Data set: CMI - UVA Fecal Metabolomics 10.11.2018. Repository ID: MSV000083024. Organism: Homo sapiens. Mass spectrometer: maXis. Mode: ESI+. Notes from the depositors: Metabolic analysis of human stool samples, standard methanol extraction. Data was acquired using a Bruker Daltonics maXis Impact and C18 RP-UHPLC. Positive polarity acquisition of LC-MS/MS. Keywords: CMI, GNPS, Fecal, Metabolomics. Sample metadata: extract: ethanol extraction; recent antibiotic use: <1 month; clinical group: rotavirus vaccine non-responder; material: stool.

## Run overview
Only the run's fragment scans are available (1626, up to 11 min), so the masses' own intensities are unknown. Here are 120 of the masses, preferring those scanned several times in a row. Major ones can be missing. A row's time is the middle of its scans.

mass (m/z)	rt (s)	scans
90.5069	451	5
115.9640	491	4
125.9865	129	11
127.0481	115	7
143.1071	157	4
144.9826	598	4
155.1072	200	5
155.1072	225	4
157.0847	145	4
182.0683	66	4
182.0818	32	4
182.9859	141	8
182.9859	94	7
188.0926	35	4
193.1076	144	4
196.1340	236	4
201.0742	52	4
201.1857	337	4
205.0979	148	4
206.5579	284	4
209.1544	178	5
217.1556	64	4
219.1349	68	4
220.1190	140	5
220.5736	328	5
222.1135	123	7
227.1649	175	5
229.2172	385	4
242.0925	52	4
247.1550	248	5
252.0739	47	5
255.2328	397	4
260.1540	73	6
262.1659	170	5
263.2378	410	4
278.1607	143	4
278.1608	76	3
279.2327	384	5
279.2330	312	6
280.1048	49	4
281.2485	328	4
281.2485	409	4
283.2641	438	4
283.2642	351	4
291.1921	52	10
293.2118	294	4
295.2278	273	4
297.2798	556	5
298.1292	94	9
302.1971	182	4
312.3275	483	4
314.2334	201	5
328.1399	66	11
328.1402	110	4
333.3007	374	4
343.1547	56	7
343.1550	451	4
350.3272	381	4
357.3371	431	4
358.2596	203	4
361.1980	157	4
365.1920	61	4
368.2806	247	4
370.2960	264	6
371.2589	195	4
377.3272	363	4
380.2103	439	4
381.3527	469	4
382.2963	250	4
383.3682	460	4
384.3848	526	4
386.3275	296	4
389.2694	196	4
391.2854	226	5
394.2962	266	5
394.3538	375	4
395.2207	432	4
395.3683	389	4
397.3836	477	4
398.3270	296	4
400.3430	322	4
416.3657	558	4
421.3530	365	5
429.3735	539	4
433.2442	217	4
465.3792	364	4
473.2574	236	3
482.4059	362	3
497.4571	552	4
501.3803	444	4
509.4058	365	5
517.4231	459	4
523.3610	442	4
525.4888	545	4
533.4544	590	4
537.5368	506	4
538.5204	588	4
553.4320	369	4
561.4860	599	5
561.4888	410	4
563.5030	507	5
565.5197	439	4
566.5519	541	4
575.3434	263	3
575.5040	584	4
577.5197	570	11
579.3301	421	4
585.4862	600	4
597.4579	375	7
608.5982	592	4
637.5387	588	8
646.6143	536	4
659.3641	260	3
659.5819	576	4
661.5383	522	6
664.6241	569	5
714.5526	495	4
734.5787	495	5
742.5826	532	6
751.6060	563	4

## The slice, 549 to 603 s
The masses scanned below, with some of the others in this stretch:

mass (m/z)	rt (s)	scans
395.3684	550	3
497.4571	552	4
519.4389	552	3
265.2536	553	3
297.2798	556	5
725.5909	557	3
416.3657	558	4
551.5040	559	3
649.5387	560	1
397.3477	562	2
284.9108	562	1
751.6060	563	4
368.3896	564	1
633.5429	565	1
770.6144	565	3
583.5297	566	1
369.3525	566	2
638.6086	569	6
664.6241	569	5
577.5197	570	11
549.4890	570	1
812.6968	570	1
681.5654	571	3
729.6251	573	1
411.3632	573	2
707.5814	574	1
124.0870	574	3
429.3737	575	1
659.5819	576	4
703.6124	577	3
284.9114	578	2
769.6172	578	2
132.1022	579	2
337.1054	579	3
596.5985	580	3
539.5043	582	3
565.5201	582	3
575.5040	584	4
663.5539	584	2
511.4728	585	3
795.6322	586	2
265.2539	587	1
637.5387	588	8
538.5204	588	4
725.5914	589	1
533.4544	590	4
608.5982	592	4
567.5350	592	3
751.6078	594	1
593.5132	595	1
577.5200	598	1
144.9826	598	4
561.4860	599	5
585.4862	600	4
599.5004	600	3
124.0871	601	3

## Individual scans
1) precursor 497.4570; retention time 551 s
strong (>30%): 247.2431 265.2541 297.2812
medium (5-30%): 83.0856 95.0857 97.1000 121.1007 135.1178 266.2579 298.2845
Ion formula C31H61O4+; adduct and structure open. Likely class: Fatty Acyls.
Peak assignments:
83.0856: C6H11+
95.0857: C7H11+
121.1007: C9H13+
135.1178: C10H15+
247.2431: C18H31+
265.2541: C18H33O+

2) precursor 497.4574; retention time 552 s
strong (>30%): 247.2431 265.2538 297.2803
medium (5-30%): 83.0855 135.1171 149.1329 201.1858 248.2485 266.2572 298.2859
Ion formula C31H61O4+; adduct and structure open. Likely class: Fatty Acyls.
Peak assignments:
83.0855: C6H11+
135.1171: C10H15+
149.1329: C11H17+
201.1858: C12H25O2+
247.2431: C18H31+
265.2538: C18H33O+
297.2803: C19H37O2+

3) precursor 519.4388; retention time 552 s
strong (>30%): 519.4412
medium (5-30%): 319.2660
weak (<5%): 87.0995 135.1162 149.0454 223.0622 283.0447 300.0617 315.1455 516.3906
Ion formula C31H60NaO4+; adduct and structure open. Another ion of the same compound would help confirm this.

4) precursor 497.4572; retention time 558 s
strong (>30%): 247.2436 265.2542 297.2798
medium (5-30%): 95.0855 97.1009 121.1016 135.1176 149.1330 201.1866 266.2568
Ion formula C31H61O4+; adduct and structure open. Likely class: Fatty Acyls.
Peak assignments:
95.0855: C7H11+
97.1009: C7H13+
121.1016: C9H13+
135.1176: C10H15+
149.1330: C11H17+
247.2436: C18H31+
265.2542: C18H33O+
297.2798: C19H37O2+

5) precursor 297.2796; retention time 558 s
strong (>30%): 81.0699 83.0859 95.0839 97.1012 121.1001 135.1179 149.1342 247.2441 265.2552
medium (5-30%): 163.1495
Ion formula C19H37O2+; adduct and structure open. A better scan would help confirm this.

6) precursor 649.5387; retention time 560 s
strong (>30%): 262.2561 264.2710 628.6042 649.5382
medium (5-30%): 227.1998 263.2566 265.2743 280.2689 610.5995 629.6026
No formula scored well. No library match.

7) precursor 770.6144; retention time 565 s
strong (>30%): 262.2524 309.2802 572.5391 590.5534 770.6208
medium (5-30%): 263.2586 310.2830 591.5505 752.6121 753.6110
Likely formula C44H83NO9 ([M+H]+, ion C44H84NO9+). Likely class: Sphingolipids.
Peak assignments:
262.2524: C18H32N+
309.2802: C20H37O2+
590.5534: C38H72NO3+ (C6H12O6 lost)
591.5505: C42H71O+
753.6110: C44H83NO8+•
770.6208: C44H84NO9+ (precursor)

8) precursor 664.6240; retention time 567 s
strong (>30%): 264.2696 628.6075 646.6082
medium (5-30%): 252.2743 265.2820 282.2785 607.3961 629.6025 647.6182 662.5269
Probably Cer 42:2;O3, C42H81NO4, as [M+H]+.

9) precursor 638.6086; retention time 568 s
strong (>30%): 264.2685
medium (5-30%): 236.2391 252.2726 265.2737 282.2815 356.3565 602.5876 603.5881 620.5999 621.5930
Likely formula C40H79NO4 ([M+H]+, ion C40H80NO4+).
Peak assignments:
264.2685: C18H34N+
602.5876: C40H76NO2+ (2 H2O lost)
620.5999: C40H78NO3+ (H2O lost)

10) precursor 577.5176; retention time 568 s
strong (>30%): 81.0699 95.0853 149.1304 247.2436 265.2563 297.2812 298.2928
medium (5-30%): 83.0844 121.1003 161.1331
Ion formula C37H69O4+; adduct and structure open. A better scan would help confirm this. Some main peaks are unassigned, so the spectrum may be mixed.

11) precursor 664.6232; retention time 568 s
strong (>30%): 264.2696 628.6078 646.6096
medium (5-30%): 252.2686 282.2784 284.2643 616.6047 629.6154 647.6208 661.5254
Tentatively the lipid Cer 42:2;O3 (C42H81NO4, [M+H]+).
Peak assignments:
252.2686: C17H34N+
264.2696: C18H34N+
282.2784: C18H36NO+
616.6047: C41H78NO2+ (CH4O2 lost)

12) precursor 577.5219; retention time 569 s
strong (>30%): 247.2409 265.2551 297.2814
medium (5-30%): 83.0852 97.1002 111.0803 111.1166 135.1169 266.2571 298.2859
Ion formula C37H69O4+; adduct and structure open. A better scan would help confirm this.

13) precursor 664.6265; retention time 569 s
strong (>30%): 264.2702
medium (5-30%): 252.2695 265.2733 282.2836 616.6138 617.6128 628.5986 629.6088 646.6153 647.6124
Tentatively the lipid Cer 42:2;O3 (C42H81NO4, [M+H]+).
Peak assignments:
252.2695: C17H34N+
264.2702: C18H34N+
629.6088: C42H79NO2+•
646.6153: C42H80NO3+ (H2O lost)

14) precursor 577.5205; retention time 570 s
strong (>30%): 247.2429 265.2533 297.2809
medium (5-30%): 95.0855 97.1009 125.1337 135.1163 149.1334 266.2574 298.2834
Ion formula C37H69O4+; adduct and structure open. Likely class: Fatty Acyls.
Peak assignments:
95.0855: C7H11+
97.1009: C7H13+
125.1337: C9H17+
135.1163: C10H15+
149.1334: C11H17+
247.2429: C18H31+
265.2533: C18H33O+

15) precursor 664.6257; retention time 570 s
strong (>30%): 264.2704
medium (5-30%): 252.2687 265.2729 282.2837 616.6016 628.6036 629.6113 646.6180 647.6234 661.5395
Ion formula C42H82NO4+; adduct and structure open. A better scan would help confirm this.

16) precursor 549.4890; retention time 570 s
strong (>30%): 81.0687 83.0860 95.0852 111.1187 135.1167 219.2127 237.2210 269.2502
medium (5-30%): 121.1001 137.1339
Ion formula probably C35H65O4+.

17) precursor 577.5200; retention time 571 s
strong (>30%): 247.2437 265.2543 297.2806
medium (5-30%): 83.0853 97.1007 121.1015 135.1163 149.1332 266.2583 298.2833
Ion formula C37H69O4+; adduct and structure open. Likely class: Fatty Acyls.
Peak assignments:
83.0853: C6H11+
97.1007: C7H13+
121.1015: C9H13+
135.1163: C10H15+
149.1332: C11H17+
265.2543: C18H33O+
297.2806: C19H37O2+

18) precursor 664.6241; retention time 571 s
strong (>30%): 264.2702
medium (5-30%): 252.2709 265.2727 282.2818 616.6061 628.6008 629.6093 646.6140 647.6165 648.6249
Likely formula C42H81NO4 ([M+H]+, ion C42H82NO4+). A better scan would help confirm this.
Peak assignments:
264.2702: C18H34N+
616.6061: C41H78NO2+ (CH4O2 lost)
629.6093: C42H79NO2+•
646.6140: C42H80NO3+ (H2O lost)

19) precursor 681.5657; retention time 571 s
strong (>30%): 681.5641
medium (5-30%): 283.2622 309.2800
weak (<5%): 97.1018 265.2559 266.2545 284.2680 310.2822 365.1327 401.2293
Small ions: 97.1018 C7H13+. No formula scored well. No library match.

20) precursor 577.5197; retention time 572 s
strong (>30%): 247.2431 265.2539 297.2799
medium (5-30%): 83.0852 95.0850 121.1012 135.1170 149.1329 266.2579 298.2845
Ion formula C37H69O4+; adduct and structure open. Likely class: Fatty Acyls.
Peak assignments:
83.0852: C6H11+
95.0850: C7H11+
121.1012: C9H13+
135.1170: C10H15+
149.1329: C11H17+
247.2431: C18H31+
265.2539: C18H33O+
297.2799: C19H37O2+

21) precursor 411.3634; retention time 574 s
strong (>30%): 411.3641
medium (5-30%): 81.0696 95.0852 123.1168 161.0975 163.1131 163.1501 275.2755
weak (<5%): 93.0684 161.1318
Ion formula C29H47O+; adduct and structure open.

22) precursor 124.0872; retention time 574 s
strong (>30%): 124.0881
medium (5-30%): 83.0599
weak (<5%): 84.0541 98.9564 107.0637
Ion formula C6H10N3+; adduct and structure open. A better scan would help confirm this.

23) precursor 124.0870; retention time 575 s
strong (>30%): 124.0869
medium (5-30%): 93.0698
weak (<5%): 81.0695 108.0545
Likely formula C6H9N3 ([M+H]+, ion C6H10N3+).

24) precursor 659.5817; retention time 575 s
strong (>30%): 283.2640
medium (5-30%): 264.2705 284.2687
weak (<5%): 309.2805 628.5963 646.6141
Tentative formulas, best first: C39H79O7+ 0.17. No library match.

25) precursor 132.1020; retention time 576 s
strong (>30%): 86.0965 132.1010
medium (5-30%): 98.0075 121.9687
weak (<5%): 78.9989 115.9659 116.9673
[M+H]+ of C6H13NO2; a weak lead is Leucine, CC(C)CC(N)C(=O)O or something close to it. Likely class: Carboxylic acids and derivatives.
Peak assignments:
86.0965: C5H12N+ (CH2O2 lost)
132.1010: C6H14NO2+ (precursor)

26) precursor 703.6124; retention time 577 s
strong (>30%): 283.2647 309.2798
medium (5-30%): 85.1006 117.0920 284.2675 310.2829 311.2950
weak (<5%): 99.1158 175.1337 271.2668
Small ions: 117.0920 C6H13O2+, 85.1006 C6H13+. No formula scored well. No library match.

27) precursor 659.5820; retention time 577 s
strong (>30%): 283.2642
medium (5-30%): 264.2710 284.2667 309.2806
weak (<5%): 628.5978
Tentative formulas, best first: C39H79O7+ 0.23. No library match.

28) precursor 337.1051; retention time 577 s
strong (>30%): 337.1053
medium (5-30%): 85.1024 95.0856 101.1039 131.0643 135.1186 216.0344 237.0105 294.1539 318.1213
Ion formula probably C18H18NaO5+. A better scan would help confirm this.

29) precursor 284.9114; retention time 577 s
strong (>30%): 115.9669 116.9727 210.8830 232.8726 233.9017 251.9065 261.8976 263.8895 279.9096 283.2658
Likely inorganic or metal-containing ion.

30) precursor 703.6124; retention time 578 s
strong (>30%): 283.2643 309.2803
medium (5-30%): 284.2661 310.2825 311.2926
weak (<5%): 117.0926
Tentative formulas, best first: C41H83O8+ 0.65. If right, neutral C41H82O8, [M+H]+. Under C41H83O8+: assigned ions: 309.2803 C20H37O2+, 283.2643 C18H35O2+. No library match.

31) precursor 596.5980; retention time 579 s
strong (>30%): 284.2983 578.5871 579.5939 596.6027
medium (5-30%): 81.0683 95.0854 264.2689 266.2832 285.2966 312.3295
Tentatively the lipid Cer 38:0;O2 (C38H77NO3, [M+H]+). A better scan would help confirm this.
Peak assignments:
95.0854: C7H11+
264.2689: C18H34N+
578.5871: C38H76NO2+ (H2O lost)
596.6027: C38H78NO3+ (precursor)

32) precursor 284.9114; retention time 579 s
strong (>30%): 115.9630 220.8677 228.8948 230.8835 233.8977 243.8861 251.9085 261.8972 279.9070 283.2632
Likely inorganic or metal-containing ion.

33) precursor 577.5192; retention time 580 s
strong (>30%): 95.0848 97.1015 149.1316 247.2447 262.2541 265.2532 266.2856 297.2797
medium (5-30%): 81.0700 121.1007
Ion formula C37H69O4+; adduct and structure open.
Peak assignments:
81.0700: C6H9+
95.0848: C7H11+
97.1015: C7H13+
121.1007: C9H13+
265.2532: C18H33O+
297.2797: C19H37O2+

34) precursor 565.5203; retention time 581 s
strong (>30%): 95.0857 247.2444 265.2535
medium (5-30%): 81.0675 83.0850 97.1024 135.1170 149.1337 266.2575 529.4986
Ion formula C36H69O4+; adduct and structure open. Likely class: Fatty Acyls.
Peak assignments:
83.0850: C6H11+
95.0857: C7H11+
135.1170: C10H15+
149.1337: C11H17+
265.2535: C18H33O+
529.4986: C36H65O2+ (2 H2O lost)

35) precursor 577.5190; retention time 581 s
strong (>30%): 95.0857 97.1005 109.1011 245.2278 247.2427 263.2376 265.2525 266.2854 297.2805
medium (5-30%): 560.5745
Ion formula C37H69O4+; adduct and structure open. Likely class: Fatty Acyls.
Peak assignments:
95.0857: C7H11+
97.1005: C7H13+
109.1011: C8H13+
245.2278: C18H29+
247.2427: C18H31+
263.2376: C18H31O+
265.2525: C18H33O+
297.2805: C19H37O2+

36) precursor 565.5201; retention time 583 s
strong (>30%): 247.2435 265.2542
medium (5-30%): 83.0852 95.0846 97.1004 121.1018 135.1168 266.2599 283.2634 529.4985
Ion formula C36H69O4+; adduct and structure open. Likely class: Fatty Acyls.
Peak assignments:
83.0852: C6H11+
121.1018: C9H13+
135.1168: C10H15+
247.2435: C18H31+
265.2542: C18H33O+
283.2634: C18H35O2+
529.4985: C36H65O2+ (2 H2O lost)

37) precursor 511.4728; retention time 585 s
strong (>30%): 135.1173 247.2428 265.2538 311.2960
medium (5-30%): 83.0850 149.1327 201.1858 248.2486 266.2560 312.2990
Ion formula C32H63O4+; adduct and structure open. Likely class: Fatty Acyls.
Peak assignments:
83.0850: C6H11+
135.1173: C10H15+
149.1327: C11H17+
201.1858: C12H25O2+
247.2428: C18H31+
265.2538: C18H33O+
311.2960: C20H39O2+

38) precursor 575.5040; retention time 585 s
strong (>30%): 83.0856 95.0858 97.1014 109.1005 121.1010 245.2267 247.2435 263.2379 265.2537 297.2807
Ion formula probably C37H67O4+.
Peak assignments:
83.0856: C6H11+
95.0858: C7H11+
97.1014: C7H13+
109.1005: C8H13+
121.1010: C9H13+
245.2267: C18H29+
247.2435: C18H31+
263.2379: C18H31O+
265.2537: C18H33O+
297.2807: C19H37O2+

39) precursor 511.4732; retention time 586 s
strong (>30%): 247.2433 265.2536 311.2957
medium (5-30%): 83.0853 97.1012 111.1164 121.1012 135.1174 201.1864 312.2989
Ion formula C32H63O4+; adduct and structure open. Likely class: Fatty Acyls.
Peak assignments:
83.0853: C6H11+
97.1012: C7H13+
111.1164: C8H15+
121.1012: C9H13+
135.1174: C10H15+
247.2433: C18H31+
265.2536: C18H33O+
311.2957: C20H39O2+

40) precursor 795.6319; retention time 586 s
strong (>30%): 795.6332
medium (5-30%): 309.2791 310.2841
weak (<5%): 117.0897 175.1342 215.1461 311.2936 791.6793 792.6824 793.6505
No formula scored well. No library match.

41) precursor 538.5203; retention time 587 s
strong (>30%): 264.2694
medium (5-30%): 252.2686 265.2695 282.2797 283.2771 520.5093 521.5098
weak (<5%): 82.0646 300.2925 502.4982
The fragments point to ceramide: Cer 18:1;O2/16:0, C34H67NO3, [M+H]+.
Peak assignments:
252.2686: C17H34N+
264.2694: C18H34N+
282.2797: C18H36NO+
520.5093: C34H66NO2+ (H2O lost)

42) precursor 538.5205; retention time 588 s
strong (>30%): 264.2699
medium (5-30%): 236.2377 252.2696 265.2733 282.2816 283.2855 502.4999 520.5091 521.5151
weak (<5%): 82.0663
Fragments are those of a ceramide. Mass fits Cer 18:1;O2/16:0, C34H67NO3, as [M+H]+.
Peak assignments:
236.2377: C16H30N+
252.2696: C17H34N+
264.2699: C18H34N+
502.4999: C34H64NO+ (2 H2O lost)
520.5091: C34H66NO2+ (H2O lost)

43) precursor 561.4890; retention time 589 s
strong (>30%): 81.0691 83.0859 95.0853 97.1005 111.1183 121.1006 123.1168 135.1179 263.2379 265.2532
Ion formula C36H65O4+; adduct and structure open. Likely class: Fatty Acyls.
Peak assignments:
81.0691: C6H9+
83.0859: C6H11+
95.0853: C7H11+
97.1005: C7H13+
121.1006: C9H13+
123.1168: C9H15+
135.1179: C10H15+
263.2379: C18H31O+
265.2532: C18H33O+

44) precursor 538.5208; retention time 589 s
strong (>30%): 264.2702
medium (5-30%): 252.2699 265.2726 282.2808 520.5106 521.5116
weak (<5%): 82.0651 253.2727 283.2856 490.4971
[M+H]+ of Cer 18:1;O2/16:0, C34H67NO3 (rule-based lipid annotation).
Peak assignments:
252.2699: C17H34N+
264.2702: C18H34N+
282.2808: C18H36NO+
490.4971: C33H64NO+ (CH4O2 lost)
520.5106: C34H66NO2+ (H2O lost)

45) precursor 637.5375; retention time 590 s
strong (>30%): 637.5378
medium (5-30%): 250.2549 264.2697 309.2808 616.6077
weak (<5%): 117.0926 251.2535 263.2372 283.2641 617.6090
No formula scored well. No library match.

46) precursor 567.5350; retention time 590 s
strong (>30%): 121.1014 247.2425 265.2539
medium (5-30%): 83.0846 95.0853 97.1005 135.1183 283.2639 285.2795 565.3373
Ion formula C36H71O4+; adduct and structure open. Likely class: Fatty Acyls.
Peak assignments:
95.0853: C7H11+
97.1005: C7H13+
121.1014: C9H13+
247.2425: C18H31+
265.2539: C18H33O+
283.2639: C18H35O2+
285.2795: C18H37O2+

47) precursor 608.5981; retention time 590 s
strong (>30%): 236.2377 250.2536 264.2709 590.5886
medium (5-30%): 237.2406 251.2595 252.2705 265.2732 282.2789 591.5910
Cer 39:1;O2, C39H77NO3, [M+H]+; ceramide by its class-specific fragments.
Peak assignments:
236.2377: C16H30N+
250.2536: C17H32N+
282.2789: C18H36NO+
590.5886: C39H76NO2+ (H2O lost)

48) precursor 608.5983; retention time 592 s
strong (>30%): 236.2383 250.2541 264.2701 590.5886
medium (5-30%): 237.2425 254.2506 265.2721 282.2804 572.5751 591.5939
Level 3: Cer 39:1;O2 | C39H77NO3 | [M+H]+. Only the total of carbons and double bonds is known.
Peak assignments:
236.2383: C16H30N+
250.2541: C17H32N+
264.2701: C18H34N+
282.2804: C18H36NO+
572.5751: C39H74NO+ (2 H2O lost)
590.5886: C39H76NO2+ (H2O lost)

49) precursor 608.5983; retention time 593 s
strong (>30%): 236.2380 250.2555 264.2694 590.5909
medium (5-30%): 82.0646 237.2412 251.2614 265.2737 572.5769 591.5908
ceramide; Cer 39:1;O2; C39H77NO3; [M+H]+.
Peak assignments:
82.0646: C5H8N+
236.2380: C16H30N+
264.2694: C18H34N+
572.5769: C39H74NO+ (2 H2O lost)
590.5909: C39H76NO2+ (H2O lost)

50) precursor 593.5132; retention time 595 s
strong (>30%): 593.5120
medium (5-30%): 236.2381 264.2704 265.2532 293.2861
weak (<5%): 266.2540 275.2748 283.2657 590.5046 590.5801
No formula scored well. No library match.

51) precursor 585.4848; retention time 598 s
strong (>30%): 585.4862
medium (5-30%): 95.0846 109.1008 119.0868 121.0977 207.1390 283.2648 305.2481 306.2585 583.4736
Ion formula probably C36H66NaO4+. Another ion of the same compound would help confirm this.

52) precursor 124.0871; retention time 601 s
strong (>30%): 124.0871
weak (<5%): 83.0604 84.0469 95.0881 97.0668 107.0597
Ion formula C6H10N3+; adduct and structure open.
Peak assignments:
83.0604: C4H7N2+ (C2H3N lost)
107.0597: C6H7N2+ (NH3 lost)
124.0871: C6H10N3+ (precursor)

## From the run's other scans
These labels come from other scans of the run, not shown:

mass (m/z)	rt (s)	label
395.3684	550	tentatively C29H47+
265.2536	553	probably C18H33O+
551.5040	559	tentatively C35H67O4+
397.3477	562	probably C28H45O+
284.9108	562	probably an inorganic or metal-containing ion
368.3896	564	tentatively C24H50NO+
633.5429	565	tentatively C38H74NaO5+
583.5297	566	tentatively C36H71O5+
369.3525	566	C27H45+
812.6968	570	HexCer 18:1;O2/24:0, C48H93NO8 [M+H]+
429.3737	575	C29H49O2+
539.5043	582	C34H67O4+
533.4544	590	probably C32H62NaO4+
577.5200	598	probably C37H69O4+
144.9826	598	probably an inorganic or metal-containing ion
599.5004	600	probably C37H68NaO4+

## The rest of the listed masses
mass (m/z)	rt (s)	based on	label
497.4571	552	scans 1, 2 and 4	C31H61O4+
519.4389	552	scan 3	probably C31H60NaO4+
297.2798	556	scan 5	probably C19H37O2+
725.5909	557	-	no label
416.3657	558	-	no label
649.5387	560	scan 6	no label
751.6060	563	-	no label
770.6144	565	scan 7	probably C44H83NO9 [M+H]+
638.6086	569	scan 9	probably C40H79NO4 [M+H]+
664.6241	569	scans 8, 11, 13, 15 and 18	likely Cer 42:2;O3, C42H81NO4 [M+H]+
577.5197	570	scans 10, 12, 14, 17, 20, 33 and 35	probably C37H69O4+ (the spectrum may be mixed)
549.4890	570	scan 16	tentatively C35H65O4+
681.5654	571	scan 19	no label
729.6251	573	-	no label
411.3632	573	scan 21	probably C29H47O+
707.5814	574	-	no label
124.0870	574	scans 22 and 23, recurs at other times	probably C6H9N3 [M+H]+ (perhaps background, or a peak's tail)
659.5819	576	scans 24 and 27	no label
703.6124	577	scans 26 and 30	no label
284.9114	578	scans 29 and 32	probably an inorganic or metal-containing ion
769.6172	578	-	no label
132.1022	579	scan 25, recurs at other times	tentatively Leucine or an isomer, C6H13NO2 [M+H]+ (perhaps background, or a peak's tail)
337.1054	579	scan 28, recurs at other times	tentatively C18H18NaO5+ (perhaps background, or a peak's tail)
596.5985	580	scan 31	tentatively Cer 38:0;O2, C38H77NO3 [M+H]+
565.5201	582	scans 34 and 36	C36H69O4+
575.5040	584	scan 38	tentatively C37H67O4+
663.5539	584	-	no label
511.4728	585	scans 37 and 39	C32H63O4+
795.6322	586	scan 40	no label
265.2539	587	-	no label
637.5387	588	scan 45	no label
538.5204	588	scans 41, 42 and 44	Cer 18:1;O2/16:0, C34H67NO3 [M+H]+
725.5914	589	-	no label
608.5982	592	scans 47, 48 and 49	Cer 39:1;O2, C39H77NO3 [M+H]+
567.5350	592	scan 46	C36H71O4+
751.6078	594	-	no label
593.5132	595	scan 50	no label
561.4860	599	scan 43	C36H65O4+
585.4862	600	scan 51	tentatively C36H66NaO4+
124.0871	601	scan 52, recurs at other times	C6H10N3+ (perhaps background, or a peak's tail)